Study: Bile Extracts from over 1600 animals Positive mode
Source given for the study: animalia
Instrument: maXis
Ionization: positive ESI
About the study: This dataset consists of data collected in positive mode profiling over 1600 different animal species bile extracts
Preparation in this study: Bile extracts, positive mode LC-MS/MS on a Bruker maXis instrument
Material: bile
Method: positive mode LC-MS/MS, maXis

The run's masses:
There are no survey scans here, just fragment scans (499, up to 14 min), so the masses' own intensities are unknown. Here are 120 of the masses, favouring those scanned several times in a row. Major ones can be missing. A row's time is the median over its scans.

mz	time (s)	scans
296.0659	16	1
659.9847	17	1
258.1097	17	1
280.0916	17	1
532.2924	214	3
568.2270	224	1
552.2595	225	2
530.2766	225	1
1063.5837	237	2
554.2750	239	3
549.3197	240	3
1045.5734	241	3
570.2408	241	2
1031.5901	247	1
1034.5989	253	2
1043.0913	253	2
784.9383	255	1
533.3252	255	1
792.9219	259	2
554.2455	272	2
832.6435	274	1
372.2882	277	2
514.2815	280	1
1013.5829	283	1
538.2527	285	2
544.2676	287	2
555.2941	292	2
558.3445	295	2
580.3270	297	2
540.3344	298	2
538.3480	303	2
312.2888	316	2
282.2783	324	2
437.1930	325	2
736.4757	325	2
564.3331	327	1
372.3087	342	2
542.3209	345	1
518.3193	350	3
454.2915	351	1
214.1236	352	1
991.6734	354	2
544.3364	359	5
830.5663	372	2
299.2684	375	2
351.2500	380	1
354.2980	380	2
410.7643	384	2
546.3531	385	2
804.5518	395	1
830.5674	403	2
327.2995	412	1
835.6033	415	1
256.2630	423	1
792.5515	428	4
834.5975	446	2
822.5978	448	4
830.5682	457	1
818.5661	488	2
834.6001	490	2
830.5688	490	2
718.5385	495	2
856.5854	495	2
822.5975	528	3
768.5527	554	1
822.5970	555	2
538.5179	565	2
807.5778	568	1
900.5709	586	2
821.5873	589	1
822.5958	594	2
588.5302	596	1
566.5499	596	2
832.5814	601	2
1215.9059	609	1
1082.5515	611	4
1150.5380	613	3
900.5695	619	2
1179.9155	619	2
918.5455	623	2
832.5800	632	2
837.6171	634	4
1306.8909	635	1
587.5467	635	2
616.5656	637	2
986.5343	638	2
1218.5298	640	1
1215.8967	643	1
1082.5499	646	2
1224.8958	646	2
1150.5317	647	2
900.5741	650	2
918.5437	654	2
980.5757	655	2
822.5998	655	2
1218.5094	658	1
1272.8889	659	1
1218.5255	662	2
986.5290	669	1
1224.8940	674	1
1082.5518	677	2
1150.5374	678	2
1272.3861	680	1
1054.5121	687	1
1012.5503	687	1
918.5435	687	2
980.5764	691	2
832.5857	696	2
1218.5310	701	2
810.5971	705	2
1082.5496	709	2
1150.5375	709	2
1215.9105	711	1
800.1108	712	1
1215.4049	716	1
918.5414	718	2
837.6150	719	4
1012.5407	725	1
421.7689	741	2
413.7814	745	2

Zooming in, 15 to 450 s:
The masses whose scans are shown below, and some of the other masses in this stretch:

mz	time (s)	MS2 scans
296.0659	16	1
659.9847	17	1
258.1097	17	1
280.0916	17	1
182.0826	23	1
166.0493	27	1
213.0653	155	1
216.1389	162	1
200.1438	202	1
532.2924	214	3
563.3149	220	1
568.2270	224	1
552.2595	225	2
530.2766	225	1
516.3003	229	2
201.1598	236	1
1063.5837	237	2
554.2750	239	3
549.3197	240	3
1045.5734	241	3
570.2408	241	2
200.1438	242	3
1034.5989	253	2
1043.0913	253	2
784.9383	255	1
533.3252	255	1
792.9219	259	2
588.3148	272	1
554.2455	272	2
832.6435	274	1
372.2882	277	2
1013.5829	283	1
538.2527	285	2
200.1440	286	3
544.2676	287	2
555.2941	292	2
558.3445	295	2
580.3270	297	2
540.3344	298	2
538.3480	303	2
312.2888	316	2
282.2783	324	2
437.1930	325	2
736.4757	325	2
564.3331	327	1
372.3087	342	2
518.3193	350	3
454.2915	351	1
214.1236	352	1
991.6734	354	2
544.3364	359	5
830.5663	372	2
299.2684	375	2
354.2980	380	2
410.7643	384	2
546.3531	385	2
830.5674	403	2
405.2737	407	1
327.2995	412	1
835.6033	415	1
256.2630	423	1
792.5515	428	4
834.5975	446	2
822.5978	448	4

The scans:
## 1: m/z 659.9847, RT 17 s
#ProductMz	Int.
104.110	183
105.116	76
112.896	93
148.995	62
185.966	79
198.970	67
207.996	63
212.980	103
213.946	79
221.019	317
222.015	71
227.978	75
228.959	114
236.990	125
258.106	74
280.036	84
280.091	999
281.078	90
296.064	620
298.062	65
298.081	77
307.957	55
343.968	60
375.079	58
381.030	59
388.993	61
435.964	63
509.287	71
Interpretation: Reads as inorganic or metal-containing ion. A better scan would help confirm this. (p = 0.77)

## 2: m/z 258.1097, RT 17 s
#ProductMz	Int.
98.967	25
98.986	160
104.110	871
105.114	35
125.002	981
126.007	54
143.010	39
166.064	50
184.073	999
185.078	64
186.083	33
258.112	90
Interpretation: Neutral formula C8H20NO6P ([M+H]+); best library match Glycero-3-phosphocholine, SMILES C[N+](C)(C)CCOP(=O)([O-])OCC(O)CO. Belongs to Lipids and lipid-like molecules > Glycerophospholipids.
Peak formulas, by exact mass: m/z 258.112 precursor; m/z 184.073 C5H15NO4P+ phosphocholine head group; m/z 166.064 C5H13NO3P+ (*P(=O)([O-])OCC[N+](C)(C)C)

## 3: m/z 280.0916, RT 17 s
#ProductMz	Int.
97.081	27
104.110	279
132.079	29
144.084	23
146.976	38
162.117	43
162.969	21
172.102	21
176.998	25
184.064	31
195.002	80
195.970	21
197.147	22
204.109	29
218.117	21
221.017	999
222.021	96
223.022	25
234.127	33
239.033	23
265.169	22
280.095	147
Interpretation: Elutes with scan 2, and together they fit one molecule, C8H20NO6P, as [M+H]+ there and [M+Na]+ here. [M+Na]+ of C8H20NO6P; best candidate, uncertain: Glycero-3-phosphocholine, C[N+](C)(C)CCOP(=O)([O-])OCC(O)CO. A better scan would help confirm this. (p = 0.54).
Peak formulas, by exact mass: m/z 221.017 C5H11NaO6P+ (C3H9N lost); m/z 195.002 C3H9NaO6P+ (C5H11N lost)
Structure candidates for C8H20NO6P [M+Na]+, most likely first: Glycero-3-phosphocholine, C[N+](C)(C)CCOP(=O)([O-])OCC(O)CO, p=54%; beta-glycerylphosphocholine, C[N+](C)(C)CCOP(=O)([O-])OC(CO)CO, p=10%; other, p=36%

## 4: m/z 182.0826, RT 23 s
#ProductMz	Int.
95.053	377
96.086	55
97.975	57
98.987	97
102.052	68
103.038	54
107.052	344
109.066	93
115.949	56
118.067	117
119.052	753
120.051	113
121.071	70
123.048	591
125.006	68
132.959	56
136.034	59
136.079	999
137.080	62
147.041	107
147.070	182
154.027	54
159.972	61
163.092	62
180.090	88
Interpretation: Mass differences fit CH2O2 + H2O to 118.067, C2H5NO2 to 107.052. Low-mass fragments fit 109.066 C7H9O+. Candidate ion formulas, none certain: C6H16NO3S+, score 0.31.

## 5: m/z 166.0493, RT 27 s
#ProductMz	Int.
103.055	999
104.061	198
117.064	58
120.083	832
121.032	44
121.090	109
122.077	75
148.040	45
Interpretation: Tentative composition C8H8NO3+.

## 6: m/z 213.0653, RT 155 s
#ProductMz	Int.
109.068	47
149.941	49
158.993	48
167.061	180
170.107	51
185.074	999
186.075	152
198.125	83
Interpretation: Tentative composition C12H9N2O2+. A better scan would help confirm this. Much of the strong signal is not assigned to this ion.

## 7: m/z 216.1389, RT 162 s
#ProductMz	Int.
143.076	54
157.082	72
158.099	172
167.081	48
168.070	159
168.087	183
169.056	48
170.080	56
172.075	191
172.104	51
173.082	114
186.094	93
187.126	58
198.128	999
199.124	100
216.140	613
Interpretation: C14H18NO+; most likely C14H17NO as [M+H]+. No structure assigned. A better scan would help confirm this. (p = 0.90).
Peak formulas, by exact mass: m/z 216.140 precursor; m/z 198.128 C14H16N+ (H2O lost); m/z 172.075 C11H10NO+ (C3H8 lost)

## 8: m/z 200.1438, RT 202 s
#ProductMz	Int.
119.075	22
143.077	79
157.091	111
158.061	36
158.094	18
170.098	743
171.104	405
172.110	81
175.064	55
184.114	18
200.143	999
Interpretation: Ion formula C14H18N+; adduct and structure open. A better scan would help confirm this.

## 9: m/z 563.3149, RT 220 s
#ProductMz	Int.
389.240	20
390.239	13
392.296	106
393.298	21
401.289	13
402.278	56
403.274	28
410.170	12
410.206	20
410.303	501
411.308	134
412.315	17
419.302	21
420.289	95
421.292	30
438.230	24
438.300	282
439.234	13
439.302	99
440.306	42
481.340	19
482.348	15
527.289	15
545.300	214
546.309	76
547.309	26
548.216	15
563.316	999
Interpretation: Candidate ion formulas, none certain: C30H47N2O6S+, score 0.24.

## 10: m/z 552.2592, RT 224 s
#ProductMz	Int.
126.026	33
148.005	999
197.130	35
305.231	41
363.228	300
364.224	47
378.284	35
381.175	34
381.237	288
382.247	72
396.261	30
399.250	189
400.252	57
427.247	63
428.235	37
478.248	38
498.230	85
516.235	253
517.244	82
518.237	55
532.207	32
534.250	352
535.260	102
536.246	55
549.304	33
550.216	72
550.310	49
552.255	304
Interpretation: C26H43NNaO8S+; most likely C26H43NO8S as [M+Na]+. No structure assigned. (p = 0.76). Class: Steroids and steroid derivatives.
Peak formulas, by exact mass: m/z 552.255 precursor; m/z 534.250 C26H41NNaO7S+ (H2O lost); m/z 381.237 C23H34NaO3+; m/z 148.005 C4H6NO3S+
Structure candidates for C26H43NO8S [M+Na]+, most likely first: CC(C=CC(=O)NCCS(=O)(=O)O)C1CCC2C3C(O)C(O)C4CC(O)CCC4(C)C3CC(O)C12C, p=8%; CC(CC(O)C(=O)NCCS(=O)(=O)O)C1CCC2C3C(=O)CC4CC(O)CCC4(C)C3CC(O)C12C (in silico), p=4%; other, p=88%

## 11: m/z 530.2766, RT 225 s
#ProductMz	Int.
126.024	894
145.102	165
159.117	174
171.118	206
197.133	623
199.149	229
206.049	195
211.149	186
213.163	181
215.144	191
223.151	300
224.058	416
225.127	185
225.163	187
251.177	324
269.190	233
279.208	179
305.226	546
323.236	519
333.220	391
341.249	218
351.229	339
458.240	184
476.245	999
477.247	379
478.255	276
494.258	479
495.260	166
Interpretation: Elutes with scan 10, and the two masses fit one molecule, C26H43NO8S, as [M+Na]+ there and [M+H]+ here. So this ion is probably C26H44NO8S+.
Peak formulas, by exact mass: m/z 494.258 C26H40NO6S+ (2 H2O lost); m/z 476.245 C26H38NO5S+ (3 H2O lost); m/z 351.229 C24H31O2+; m/z 333.220 C24H29O+; m/z 323.236 C23H31O+; m/z 279.208 C21H27+; m/z 269.190 C19H25O+; m/z 251.177 C19H23+; m/z 225.163 C17H21+; m/z 225.127 C16H17O+; m/z 224.058 C7H14NO5S+; m/z 223.151 C14H23S+; m/z 215.144 C15H19O+; m/z 213.163 C16H21+; m/z 211.149 C16H19+; m/z 206.049 C7H12NO4S+; m/z 199.149 C15H19+; m/z 197.133 C15H17+; m/z 171.118 C13H15+; m/z 159.117 C12H15+; m/z 145.102 C11H13+
Structure candidates for C26H43NO8S [M+H]+, most likely first: CC(C=CC(=O)NCCS(=O)(=O)O)C1CCC2C3C(O)C(O)C4CC(O)CCC4(C)C3CC(O)C12C, p=21%; CC(CC(O)C(=O)NCCS(=O)(=O)O)C1C=CC2C3C(O)CC4CC(O)CCC4(C)C3CC(O)C12C (in silico), p=8%; other, p=71%

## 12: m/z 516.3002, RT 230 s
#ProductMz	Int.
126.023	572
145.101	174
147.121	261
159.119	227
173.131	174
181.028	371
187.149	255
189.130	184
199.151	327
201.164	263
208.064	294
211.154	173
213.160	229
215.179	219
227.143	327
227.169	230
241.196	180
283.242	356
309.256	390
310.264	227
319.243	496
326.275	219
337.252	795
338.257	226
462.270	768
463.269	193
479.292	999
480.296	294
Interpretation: Tentative composition C26H46NO7S+. (p = 0.87). Class: Steroids and steroid derivatives.
Peak formulas, by exact mass: m/z 463.269 C23H43O7S+ (C3H3N lost); m/z 462.270 C26H40NO4S+ (3 H2O lost); m/z 337.252 C24H33O+; m/z 309.256 C23H33+; m/z 283.242 C21H31+; m/z 227.143 C16H19O+; m/z 215.179 C16H23+; m/z 208.064 C7H14NO4S+; m/z 201.164 C15H21+; m/z 199.151 C12H23S+; m/z 189.130 C10H21OS+; m/z 187.149 C14H19+; m/z 159.119 C9H19S+; m/z 147.121 C8H19S+; m/z 145.101 C11H13+

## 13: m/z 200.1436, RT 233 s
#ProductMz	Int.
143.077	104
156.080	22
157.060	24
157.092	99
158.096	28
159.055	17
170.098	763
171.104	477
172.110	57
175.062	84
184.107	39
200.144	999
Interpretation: C14H18N+; most likely C14H17N as [M+H]+. No structure assigned. A better scan would help confirm this. (p = 0.83).
Peak formulas, by exact mass: m/z 200.144 precursor; m/z 170.098 C12H12N+ (C2H6 lost)

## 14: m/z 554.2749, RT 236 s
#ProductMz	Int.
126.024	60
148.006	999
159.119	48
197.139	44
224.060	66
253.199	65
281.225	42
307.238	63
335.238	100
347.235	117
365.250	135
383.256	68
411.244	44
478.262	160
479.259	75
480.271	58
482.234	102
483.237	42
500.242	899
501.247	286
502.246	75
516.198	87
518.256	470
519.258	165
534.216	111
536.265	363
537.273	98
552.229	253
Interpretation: Tentatively CC(CC(O)C(=O)NCCS(=O)(=O)O)C1CCC2C3C(O)CC4CC(O)CCC4(C)C3CC(O)C12C or a related isomer (C26H45NO8S, [M+Na]+). (p = 0.51). Class: Steroids and steroid derivatives.
Peak formulas, by exact mass: m/z 536.265 C26H43NNaO7S+ (H2O lost); m/z 480.271 C24H43NNaO5S+ (C2H2O3 lost); m/z 479.259 C24H40NaO8+ (C2H5NS lost); m/z 253.199 C16H29S+; m/z 224.060 C7H14NO5S+; m/z 159.119 C9H19S+; m/z 148.006 C4H6NO3S+
Structure candidates for C26H45NO8S [M+Na]+, most likely first: CC(CC(O)C(=O)NCCS(=O)(=O)O)C1CCC2C3C(O)CC4CC(O)CCC4(C)C3CC(O)C12C, p=39%; CC(CC(O)C(=O)NCCS(=O)(=O)O)C1CC(O)C2C3C(O)CC4CC(O)CCC4(C)C3CCC12C, p=5%; other, p=56%

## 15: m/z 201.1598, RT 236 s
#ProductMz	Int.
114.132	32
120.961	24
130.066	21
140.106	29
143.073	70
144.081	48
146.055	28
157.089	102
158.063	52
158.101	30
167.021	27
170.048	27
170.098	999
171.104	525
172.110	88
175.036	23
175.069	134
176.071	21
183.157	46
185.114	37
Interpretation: Tentative composition C10H21N2O2+. A better scan would help confirm this.

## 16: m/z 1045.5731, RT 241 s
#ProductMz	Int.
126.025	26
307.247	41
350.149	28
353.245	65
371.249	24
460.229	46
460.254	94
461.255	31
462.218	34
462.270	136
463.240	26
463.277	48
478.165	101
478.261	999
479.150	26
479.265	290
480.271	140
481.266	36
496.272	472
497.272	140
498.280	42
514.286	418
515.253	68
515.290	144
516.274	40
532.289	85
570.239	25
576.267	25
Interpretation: Tentative composition C52H89N2O15S2+. Another ion of the same compound would help confirm this. (p = 0.67)

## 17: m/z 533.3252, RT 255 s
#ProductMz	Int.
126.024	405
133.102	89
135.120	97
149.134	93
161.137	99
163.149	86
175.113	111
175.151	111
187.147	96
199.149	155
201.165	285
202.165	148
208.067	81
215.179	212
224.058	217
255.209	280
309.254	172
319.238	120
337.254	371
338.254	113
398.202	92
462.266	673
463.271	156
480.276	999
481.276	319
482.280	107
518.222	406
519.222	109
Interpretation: [M+NH4]+ of C26H45NO7S; best candidate, uncertain: CC(CC(O)C(=O)NCCS(=O)(=O)O)C1CCC2C3C(O)CC4CC(O)CCC4(C)C3CCC12C. (p = 0.58). Class: Steroids and steroid derivatives.
Peak formulas, by exact mass: m/z 481.276 C25H41N2O5S+; m/z 480.276 C26H42NO5S+ (2 H2O + NH3 lost); m/z 462.266 C26H40NO4S+; m/z 319.238 C19H31N2O2+; m/z 309.254 C18H33N2O2+; m/z 255.209 C19H27+; m/z 224.058 C7H14NO5S+; m/z 215.179 C16H23+; m/z 199.149 C15H19+; m/z 187.147 C14H19+; m/z 175.151 C10H23S+; m/z 175.113 C9H19OS+; m/z 163.149 C12H19+; m/z 161.137 C9H21S+; m/z 133.102 C10H13+
Structure candidates for C26H45NO7S [M+NH4]+, most likely first: CC(CC(O)C(=O)NCCS(=O)(=O)O)C1CCC2C3C(O)CC4CC(O)CCC4(C)C3CCC12C, p=58%; CC(O)(CCC(=O)NCCS(=O)(=O)O)C1CCC2C3C(O)CC4CC(O)CCC4(C)C3CCC21C (in silico), p=3%; other, p=39%

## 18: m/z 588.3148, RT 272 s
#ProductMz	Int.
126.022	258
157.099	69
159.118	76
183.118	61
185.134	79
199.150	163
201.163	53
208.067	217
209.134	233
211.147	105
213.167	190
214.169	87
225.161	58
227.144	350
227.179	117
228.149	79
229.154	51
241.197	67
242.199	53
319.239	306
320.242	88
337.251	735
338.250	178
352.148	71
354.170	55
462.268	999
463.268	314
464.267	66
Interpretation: Tentative composition C29H50NO9S+. (p = 0.58).
Peak formulas, by exact mass: m/z 338.250 C20H36NOS+; m/z 319.239 C24H31+; m/z 227.179 C17H23+; m/z 227.144 C16H19O+; m/z 213.167 C13H25S+; m/z 211.147 C16H19+; m/z 201.163 C15H21+; m/z 199.150 C12H23S+; m/z 185.134 C11H21S+; m/z 183.118 C14H15+; m/z 159.118 C9H19S+; m/z 126.022 C2H8NO3S+

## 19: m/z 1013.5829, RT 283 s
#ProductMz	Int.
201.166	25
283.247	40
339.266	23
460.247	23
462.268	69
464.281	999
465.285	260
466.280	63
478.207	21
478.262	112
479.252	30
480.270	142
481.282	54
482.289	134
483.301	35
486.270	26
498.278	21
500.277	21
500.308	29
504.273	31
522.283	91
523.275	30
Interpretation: Tentative composition C52H89N2O13S2+. Another ion of the same compound would help confirm this. (p = 0.58).
Peak formulas, by exact mass: m/z 283.247 C18H35S+

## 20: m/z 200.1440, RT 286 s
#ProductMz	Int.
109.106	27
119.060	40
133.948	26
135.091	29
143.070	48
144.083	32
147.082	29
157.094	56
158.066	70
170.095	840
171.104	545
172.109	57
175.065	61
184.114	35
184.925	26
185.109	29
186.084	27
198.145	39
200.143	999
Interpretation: Candidate ion formulas, none certain: C14H18N+, score 0.83. The first would be C14H17N as [M+H]+.

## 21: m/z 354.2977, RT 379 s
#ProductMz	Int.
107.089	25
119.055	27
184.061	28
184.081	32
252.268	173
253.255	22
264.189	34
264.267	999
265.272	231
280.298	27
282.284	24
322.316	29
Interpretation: A weak lead: Cer 21:2;O2, C21H39NO3, [M+H]+. (p = 0.52).
Peak formulas, by exact mass: m/z 264.267 C18H34N+ (C3H6O3 lost); m/z 252.268 C17H34N+

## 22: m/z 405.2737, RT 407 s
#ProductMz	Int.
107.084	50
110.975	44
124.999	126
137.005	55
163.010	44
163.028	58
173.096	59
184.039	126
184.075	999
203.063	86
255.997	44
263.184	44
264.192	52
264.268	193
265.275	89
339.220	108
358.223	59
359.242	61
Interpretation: Candidate ion formulas, none certain: C23H37N2O4+, score 0.48.

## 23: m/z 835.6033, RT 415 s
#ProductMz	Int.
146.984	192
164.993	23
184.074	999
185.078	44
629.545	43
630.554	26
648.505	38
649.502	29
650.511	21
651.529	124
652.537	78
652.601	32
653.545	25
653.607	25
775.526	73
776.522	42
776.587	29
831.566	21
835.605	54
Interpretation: A weak lead: PC 40:6, C48H84NO8P, [M+H]+. The selected precursor is its M+1 isotope peak. (p = 0.67)

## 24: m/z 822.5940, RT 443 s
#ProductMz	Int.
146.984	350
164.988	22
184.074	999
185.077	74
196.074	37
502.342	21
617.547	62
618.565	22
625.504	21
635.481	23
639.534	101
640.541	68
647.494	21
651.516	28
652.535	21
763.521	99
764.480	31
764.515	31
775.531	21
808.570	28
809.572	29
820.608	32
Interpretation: Tentative composition C47H85NO8P+.
Peak formulas, by exact mass: m/z 763.521 C44H76O8P+ (C3H9N lost); m/z 617.547 C40H73O4+

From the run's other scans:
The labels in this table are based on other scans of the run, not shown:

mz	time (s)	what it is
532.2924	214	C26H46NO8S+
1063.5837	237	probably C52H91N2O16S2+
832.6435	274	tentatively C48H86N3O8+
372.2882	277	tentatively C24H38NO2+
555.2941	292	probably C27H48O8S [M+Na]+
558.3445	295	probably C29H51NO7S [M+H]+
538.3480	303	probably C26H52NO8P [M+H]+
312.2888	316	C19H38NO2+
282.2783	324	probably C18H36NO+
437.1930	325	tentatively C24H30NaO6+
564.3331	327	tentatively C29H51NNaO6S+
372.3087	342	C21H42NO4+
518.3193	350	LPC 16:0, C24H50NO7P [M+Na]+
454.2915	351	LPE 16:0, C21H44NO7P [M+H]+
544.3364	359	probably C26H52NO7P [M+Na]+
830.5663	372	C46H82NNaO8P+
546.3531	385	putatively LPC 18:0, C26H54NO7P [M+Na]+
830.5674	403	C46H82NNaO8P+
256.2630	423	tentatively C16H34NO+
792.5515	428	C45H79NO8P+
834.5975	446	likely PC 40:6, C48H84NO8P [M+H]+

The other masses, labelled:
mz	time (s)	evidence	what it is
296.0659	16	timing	probably [M+K]+ of the molecule that gives 258.1097 (putatively Glycero-3-phosphocholine)
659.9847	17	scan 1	probably an inorganic or metal-containing ion
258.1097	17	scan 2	putatively Glycero-3-phosphocholine, C8H20NO6P [M+H]+
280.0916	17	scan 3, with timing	probably [M+Na]+ of the molecule that gives 258.1097 (putatively Glycero-3-phosphocholine)
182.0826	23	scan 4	unknown
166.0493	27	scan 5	tentatively C8H8NO3+
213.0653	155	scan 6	tentatively C12H9N2O2+ (the spectrum may be mixed)
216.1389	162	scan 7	probably C14H17NO [M+H]+
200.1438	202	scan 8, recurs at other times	probably C14H18N+ (perhaps background, or a peak's tail)
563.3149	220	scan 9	unknown
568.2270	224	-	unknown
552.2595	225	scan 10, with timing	probably [M+Na]+ of the molecule that gives 530.2766 (C26H43NO8S)
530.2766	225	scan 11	probably C26H43NO8S [M+H]+
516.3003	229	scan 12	tentatively C26H46NO7S+
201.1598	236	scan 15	tentatively C10H21N2O2+
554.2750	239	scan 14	tentatively CC(CC(O)C(=O)NCCS(=O)(=O)O)C1CCC2C3C(O)CC4CC(O)CCC4(C)C3CC(O)C12C or an isomer, C26H45NO8S [M+Na]+
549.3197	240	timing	probably [M+NH4]+ of the molecule that gives 554.2750 (C26H45NO8S)
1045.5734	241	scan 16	tentatively C52H89N2O15S2+
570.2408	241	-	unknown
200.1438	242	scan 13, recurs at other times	probably C14H17N [M+H]+ (perhaps background, or a peak's tail)
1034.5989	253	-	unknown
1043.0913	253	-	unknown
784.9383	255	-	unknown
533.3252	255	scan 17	tentatively CC(CC(O)C(=O)NCCS(=O)(=O)O)C1CCC2C3C(O)CC4CC(O)CCC4(C)C3CCC12C, C26H45NO7S [M+NH4]+
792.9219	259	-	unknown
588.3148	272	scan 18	tentatively C29H50NO9S+
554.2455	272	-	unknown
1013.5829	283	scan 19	tentatively C52H89N2O13S2+
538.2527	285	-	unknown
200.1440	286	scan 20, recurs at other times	unknown (perhaps background, or a peak's tail)
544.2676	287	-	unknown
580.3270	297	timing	probably [M+Na]+ of the molecule that gives 558.3445 (C29H51NO7S)
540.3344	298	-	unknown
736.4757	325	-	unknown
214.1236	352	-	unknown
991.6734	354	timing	probably [2M+H]+ of the molecule that gives 518.3193 (LPC 16:0)
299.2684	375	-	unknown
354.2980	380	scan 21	tentatively Cer 21:2;O2, C21H39NO3 [M+H]+
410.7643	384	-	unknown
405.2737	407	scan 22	unknown
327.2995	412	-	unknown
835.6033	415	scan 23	perhaps an isotope peak of C48H85NO8P+
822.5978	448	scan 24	tentatively C47H85NO8P+

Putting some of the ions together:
- At 17 s, 3 masses probably come from one molecule, putatively Glycero-3-phosphocholine (C8H20NO6P): 258.1097 [M+H]+, 280.0916 [M+Na]+ and 296.0659 [M+K]+.
- At 225 s, 2 masses probably come from one molecule, C26H43NO8S: 530.2766 [M+H]+ and 552.2595 [M+Na]+.
- At 239 s, 2 masses probably come from one molecule, tentatively CC(CC(O)C(=O)NCCS(=O)(=O)O)C1CCC2C3C(O)CC4CC(O)CCC4(C)C3CC(O)C12C or an isomer (C26H45NO8S): 554.2750 [M+Na]+ and 549.3197 [M+NH4]+.
- At 295 s, 2 masses probably come from one molecule, C29H51NO7S: 558.3445 [M+H]+ and 580.3270 [M+Na]+.
- At 350 s, 2 masses probably come from one molecule, LPC 16:0 (C24H50NO7P): 518.3193 [M+Na]+ and 991.6734 [2M+H]+.